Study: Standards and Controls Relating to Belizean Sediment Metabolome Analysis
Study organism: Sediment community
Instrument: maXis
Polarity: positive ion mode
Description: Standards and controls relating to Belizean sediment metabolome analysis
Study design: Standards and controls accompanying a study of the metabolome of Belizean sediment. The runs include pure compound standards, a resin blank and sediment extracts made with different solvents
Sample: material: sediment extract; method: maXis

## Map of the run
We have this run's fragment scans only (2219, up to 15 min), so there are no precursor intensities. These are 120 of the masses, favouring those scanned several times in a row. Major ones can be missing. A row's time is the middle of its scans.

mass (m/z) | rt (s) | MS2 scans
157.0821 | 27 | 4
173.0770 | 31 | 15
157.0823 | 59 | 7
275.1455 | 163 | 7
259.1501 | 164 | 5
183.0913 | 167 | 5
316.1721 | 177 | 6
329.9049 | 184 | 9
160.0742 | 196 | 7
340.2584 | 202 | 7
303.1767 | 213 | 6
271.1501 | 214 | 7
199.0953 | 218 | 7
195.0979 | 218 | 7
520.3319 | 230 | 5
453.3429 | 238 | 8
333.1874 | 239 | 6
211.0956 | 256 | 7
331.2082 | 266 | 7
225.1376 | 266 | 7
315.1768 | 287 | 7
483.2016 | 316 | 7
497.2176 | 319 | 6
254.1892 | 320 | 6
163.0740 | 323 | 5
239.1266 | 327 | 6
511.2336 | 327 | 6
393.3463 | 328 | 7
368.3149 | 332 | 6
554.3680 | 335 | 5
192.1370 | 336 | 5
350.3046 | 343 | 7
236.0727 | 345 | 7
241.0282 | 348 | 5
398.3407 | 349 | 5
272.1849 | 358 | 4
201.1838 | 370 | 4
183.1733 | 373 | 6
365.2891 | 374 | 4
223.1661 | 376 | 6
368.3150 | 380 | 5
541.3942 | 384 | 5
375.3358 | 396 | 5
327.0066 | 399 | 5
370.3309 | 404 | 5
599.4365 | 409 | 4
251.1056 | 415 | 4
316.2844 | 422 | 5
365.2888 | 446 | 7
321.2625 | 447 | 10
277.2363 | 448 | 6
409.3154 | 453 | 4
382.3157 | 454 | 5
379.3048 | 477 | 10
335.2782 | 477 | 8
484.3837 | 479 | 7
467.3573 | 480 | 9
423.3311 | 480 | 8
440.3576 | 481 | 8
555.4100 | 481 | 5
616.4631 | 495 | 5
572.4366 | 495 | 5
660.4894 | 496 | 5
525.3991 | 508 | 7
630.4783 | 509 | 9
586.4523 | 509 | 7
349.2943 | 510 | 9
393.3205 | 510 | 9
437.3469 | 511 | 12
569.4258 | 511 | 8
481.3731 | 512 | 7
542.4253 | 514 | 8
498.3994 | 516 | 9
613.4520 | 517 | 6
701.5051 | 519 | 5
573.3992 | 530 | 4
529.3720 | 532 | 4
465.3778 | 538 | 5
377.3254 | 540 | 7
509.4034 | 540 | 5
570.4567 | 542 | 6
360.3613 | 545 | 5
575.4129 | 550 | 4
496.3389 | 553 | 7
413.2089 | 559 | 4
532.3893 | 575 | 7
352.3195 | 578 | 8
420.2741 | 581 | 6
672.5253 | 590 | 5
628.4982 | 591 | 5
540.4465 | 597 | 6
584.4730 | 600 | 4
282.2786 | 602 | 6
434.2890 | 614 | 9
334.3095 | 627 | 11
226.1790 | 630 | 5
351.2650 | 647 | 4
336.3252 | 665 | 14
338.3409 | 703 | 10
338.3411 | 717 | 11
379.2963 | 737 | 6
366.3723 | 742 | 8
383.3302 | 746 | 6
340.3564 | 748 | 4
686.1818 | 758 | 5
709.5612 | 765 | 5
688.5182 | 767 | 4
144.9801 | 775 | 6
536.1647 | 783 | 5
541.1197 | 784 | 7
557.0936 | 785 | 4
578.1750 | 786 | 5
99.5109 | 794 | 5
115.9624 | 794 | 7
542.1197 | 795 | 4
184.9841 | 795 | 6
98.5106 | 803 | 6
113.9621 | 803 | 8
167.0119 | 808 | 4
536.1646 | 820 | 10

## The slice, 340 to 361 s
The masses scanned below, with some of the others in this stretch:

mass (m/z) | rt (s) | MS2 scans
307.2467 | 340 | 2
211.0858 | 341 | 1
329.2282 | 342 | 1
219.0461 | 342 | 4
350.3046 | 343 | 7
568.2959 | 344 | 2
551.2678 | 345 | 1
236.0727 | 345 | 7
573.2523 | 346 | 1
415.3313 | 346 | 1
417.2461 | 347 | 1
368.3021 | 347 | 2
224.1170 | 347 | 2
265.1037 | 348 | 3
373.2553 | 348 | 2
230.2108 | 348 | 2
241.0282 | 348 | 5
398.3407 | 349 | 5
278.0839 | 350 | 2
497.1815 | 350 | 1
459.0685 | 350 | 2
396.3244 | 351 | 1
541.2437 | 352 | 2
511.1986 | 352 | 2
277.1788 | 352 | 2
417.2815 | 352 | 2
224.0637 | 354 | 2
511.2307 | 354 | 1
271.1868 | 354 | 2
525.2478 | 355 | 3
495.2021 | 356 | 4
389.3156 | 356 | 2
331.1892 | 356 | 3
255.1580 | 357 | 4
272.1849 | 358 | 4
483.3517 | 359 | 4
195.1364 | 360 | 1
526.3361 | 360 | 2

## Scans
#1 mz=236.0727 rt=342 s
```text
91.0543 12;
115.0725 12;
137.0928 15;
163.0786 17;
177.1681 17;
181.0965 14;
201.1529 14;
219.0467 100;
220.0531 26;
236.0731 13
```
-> Low-mass fragments fit 91.0543 C7H7+. Tentative formulas, best first: C12H14NO2S+, score 0.36. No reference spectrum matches.

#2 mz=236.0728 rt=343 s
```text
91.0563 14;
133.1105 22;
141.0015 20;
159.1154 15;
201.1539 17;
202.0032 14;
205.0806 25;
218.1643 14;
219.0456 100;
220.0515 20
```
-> Ion formula probably C12H14NO2S+. The call may need more than this one scan. Some main peaks are unassigned, so the spectrum may be mixed.

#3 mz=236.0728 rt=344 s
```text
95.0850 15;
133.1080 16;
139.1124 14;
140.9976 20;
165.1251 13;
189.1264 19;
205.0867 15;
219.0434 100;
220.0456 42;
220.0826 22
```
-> Low-mass fragments fit 95.0850 C7H11+. No confident formula. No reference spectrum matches.

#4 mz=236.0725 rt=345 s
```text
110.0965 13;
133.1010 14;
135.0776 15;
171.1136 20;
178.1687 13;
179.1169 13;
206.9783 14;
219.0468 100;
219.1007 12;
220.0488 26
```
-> Tentative formulas, best first: C12H14NO2S+, score 0.13. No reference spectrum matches.

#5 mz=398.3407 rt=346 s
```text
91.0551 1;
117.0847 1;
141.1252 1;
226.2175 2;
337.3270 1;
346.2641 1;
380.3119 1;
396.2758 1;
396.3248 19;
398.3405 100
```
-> Ion formula probably C27H44NO+.

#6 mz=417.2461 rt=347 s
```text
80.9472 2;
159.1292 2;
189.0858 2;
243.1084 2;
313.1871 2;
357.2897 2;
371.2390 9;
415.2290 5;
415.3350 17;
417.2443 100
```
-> Losses from the precursor: CH2O2 to 371.2390. No confident formula. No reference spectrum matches.

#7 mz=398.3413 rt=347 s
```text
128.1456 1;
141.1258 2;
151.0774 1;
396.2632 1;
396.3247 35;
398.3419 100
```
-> Tentative formulas, best first: C27H44NO+, score 0.79. The first would be C27H43NO as [M+H]+. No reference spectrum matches.

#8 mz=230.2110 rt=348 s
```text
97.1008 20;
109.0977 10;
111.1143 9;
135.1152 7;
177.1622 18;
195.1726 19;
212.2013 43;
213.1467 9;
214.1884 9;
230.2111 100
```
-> Ion formula C13H28NO2+; adduct and structure open.

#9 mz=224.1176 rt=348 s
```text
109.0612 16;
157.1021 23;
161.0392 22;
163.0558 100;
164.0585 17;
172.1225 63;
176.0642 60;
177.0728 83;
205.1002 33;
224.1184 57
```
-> Ion formula probably C13H19OS+. What was isolated is the M+1 isotope of that ion. Confidence 0.67.

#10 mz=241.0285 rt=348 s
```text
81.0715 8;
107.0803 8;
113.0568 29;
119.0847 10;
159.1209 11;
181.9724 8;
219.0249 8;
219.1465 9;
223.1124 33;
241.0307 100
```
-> No confident formula. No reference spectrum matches.

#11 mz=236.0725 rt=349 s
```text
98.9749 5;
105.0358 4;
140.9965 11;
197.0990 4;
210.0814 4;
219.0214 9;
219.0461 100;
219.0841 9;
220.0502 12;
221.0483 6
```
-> Losses from the precursor: NH3 to 219.0461. Tentative formulas, best first: C12H14NO2S+, score 0.37. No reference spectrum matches.

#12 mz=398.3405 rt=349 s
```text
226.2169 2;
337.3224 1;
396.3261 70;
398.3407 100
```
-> Ion formula probably C27H44NO+. A better scan would help confirm this.

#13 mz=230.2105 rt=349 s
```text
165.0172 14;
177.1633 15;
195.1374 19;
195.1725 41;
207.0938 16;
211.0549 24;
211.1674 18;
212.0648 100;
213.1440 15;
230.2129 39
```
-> Ion formula C13H28NO2+; adduct and structure open. A better scan would help confirm this. Some main peaks are unassigned, so the spectrum may be mixed.

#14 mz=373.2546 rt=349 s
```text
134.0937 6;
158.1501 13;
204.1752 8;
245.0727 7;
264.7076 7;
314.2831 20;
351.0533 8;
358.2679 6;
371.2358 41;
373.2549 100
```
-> Ion formula probably C18H38NaO6+. This ion alone may not settle the call.

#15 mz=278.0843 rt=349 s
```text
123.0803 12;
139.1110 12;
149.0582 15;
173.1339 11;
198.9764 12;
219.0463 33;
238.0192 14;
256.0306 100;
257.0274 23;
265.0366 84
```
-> Low-mass fragments fit 123.0803 C8H11O+. No confident formula. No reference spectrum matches.

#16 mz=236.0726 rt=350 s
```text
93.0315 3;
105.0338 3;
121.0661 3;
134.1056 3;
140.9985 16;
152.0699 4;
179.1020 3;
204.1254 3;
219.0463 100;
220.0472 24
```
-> Tentative formulas, best first: C12H14NO2S+, score 0.11. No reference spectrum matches.

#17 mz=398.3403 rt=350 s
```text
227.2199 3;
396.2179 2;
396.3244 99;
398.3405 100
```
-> Ion formula C27H44NO+; adduct and structure open.

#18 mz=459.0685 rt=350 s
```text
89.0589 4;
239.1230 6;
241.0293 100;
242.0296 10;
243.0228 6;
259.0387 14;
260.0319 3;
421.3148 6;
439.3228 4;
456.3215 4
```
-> Tentative formulas, best first: C17H19N2O11S+, score 0.37. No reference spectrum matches.

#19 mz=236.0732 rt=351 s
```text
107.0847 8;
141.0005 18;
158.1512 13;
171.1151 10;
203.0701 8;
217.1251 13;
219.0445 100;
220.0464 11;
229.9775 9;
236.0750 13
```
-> Ion formula probably C12H14NO2S+. The call may need more than this one scan.

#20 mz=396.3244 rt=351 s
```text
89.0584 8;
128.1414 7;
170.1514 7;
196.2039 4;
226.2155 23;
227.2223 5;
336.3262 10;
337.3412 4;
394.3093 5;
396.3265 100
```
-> Low-mass fragments fit 89.0584 C4H9O2+. Often a marker: 89.0584 (polyethylene glycol unit); isomers are possible. No confident formula. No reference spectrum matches.

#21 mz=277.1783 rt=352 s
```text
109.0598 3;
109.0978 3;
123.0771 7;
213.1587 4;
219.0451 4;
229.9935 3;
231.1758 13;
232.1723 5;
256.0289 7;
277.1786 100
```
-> Ion formula probably C17H25O3+. A better scan would help confirm this.

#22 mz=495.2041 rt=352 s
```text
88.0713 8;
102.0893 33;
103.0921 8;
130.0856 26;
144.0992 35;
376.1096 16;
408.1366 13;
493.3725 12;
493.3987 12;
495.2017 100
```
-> Low-mass fragments fit 130.0856 C6H12NO2+. No confident formula. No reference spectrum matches.

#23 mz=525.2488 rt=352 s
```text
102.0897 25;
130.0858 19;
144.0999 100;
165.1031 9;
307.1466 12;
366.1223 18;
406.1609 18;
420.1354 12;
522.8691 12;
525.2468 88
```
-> Low-mass fragments fit 130.0858 C6H12NO2+. No confident formula. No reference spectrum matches.

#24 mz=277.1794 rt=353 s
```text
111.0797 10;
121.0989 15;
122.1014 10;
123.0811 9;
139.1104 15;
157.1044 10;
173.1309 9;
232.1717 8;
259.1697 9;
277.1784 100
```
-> Ion formula C17H25O3+; adduct and structure open.

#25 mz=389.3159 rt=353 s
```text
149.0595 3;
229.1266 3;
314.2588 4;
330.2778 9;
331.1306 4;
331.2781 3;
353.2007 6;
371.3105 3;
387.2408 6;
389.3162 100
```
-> No confident formula. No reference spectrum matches.

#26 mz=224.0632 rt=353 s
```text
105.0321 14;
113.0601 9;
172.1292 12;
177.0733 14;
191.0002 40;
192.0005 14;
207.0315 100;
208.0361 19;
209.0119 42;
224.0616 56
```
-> Reads as metal adduct ion. Confidence 0.54.

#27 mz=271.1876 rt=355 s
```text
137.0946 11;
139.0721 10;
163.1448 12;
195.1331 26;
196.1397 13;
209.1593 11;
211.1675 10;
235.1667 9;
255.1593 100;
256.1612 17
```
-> No confident formula. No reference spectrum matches.

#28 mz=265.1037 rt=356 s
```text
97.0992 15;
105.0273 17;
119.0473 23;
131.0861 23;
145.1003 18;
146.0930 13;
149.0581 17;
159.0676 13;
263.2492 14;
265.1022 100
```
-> No confident formula. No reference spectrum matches.

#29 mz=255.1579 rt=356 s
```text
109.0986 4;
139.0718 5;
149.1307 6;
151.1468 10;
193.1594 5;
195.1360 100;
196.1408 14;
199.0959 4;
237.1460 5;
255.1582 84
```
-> Ion C14H23O4+, likely [M+H]+ of C14H22O4; structure open. Confidence 0.88.
Assigned peaks: 149.1307 C11H17+ | 151.1468 C11H19+ | 195.1360 C12H19O2+ (C2H4O2 lost) | 237.1460 C14H21O3+ (H2O lost) | 255.1582 C14H23O4+ (precursor)

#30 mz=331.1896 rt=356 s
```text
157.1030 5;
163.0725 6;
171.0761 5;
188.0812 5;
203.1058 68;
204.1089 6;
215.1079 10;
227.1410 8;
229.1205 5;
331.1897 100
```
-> Ion C20H27O4+, likely [M+H]+ of C20H26O4; structure open. Confidence 0.80.
Assigned peaks: 203.1058 C13H15O2+ | 227.1410 C16H19O+ | 229.1205 C15H17O2+ | 331.1897 C20H27O4+ (precursor)

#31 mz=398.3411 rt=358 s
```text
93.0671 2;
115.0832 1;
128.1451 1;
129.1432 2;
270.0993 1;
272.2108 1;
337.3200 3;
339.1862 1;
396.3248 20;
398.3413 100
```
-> Ion formula probably C27H44NO+.

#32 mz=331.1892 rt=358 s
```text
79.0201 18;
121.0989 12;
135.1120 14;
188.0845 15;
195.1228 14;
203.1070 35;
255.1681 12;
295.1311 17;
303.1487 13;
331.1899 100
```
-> Ion C20H27O4+, likely [M+H]+ of C20H26O4; structure open.

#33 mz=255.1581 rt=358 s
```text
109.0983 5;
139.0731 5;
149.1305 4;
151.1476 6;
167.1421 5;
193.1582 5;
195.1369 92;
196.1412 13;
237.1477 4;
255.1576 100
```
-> Ion C14H23O4+, likely [M+H]+ of C14H22O4; structure open. Confidence 0.89.
Assigned peaks: 149.1305 C11H17+ | 151.1476 C11H19+ | 167.1421 C11H19O+ (C3H4O3 lost) | 193.1582 C13H21O+ (CH2O3 lost) | 195.1369 C12H19O2+ (C2H4O2 lost) | 237.1477 C14H21O3+ (H2O lost) | 255.1576 C14H23O4+ (precursor)

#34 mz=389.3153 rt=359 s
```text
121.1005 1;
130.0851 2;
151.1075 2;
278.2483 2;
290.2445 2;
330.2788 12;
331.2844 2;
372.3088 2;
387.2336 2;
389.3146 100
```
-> Low-mass fragments fit 130.0851 C6H12NO2+, 121.1005 C9H13+. No confident formula. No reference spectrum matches.

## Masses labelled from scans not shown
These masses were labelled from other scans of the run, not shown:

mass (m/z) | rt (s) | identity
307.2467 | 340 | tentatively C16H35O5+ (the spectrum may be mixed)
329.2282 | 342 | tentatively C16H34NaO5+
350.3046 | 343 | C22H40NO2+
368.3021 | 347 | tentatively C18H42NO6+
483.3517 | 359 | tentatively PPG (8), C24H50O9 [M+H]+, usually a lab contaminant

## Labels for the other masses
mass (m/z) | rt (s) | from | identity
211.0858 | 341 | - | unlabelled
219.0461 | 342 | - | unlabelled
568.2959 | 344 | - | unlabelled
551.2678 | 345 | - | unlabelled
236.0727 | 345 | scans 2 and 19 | tentatively C12H14NO2S+ (the spectrum may be mixed)
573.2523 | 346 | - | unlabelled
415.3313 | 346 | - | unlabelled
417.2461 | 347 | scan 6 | unlabelled
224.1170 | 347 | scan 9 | perhaps an isotope peak of C13H19OS+
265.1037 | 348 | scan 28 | unlabelled
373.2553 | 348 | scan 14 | tentatively C18H38NaO6+
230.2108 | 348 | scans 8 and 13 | probably C13H28NO2+
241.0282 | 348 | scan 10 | unlabelled
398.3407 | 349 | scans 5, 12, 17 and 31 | tentatively C27H44NO+
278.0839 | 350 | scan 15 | unlabelled
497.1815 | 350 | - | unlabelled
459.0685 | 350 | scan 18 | unlabelled
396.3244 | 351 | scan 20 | unlabelled
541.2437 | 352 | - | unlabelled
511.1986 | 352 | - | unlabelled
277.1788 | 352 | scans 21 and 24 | tentatively C17H25O3+
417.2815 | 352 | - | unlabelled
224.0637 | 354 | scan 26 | probably a metal adduct ion
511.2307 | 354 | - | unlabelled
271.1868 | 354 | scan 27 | unlabelled
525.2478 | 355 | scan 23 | unlabelled
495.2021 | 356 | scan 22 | unlabelled
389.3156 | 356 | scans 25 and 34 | unlabelled
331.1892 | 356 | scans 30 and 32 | probably C20H26O4 [M+H]+
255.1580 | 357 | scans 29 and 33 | probably C14H22O4 [M+H]+
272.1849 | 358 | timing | probably [M+NH4]+ of the molecule that gives 255.1580 (C14H22O4)
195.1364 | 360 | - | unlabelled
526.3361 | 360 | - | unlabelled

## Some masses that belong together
- At 357 s, 2 masses probably come from one molecule, C14H22O4: 255.1580 [M+H]+ and 272.1849 [M+NH4]+.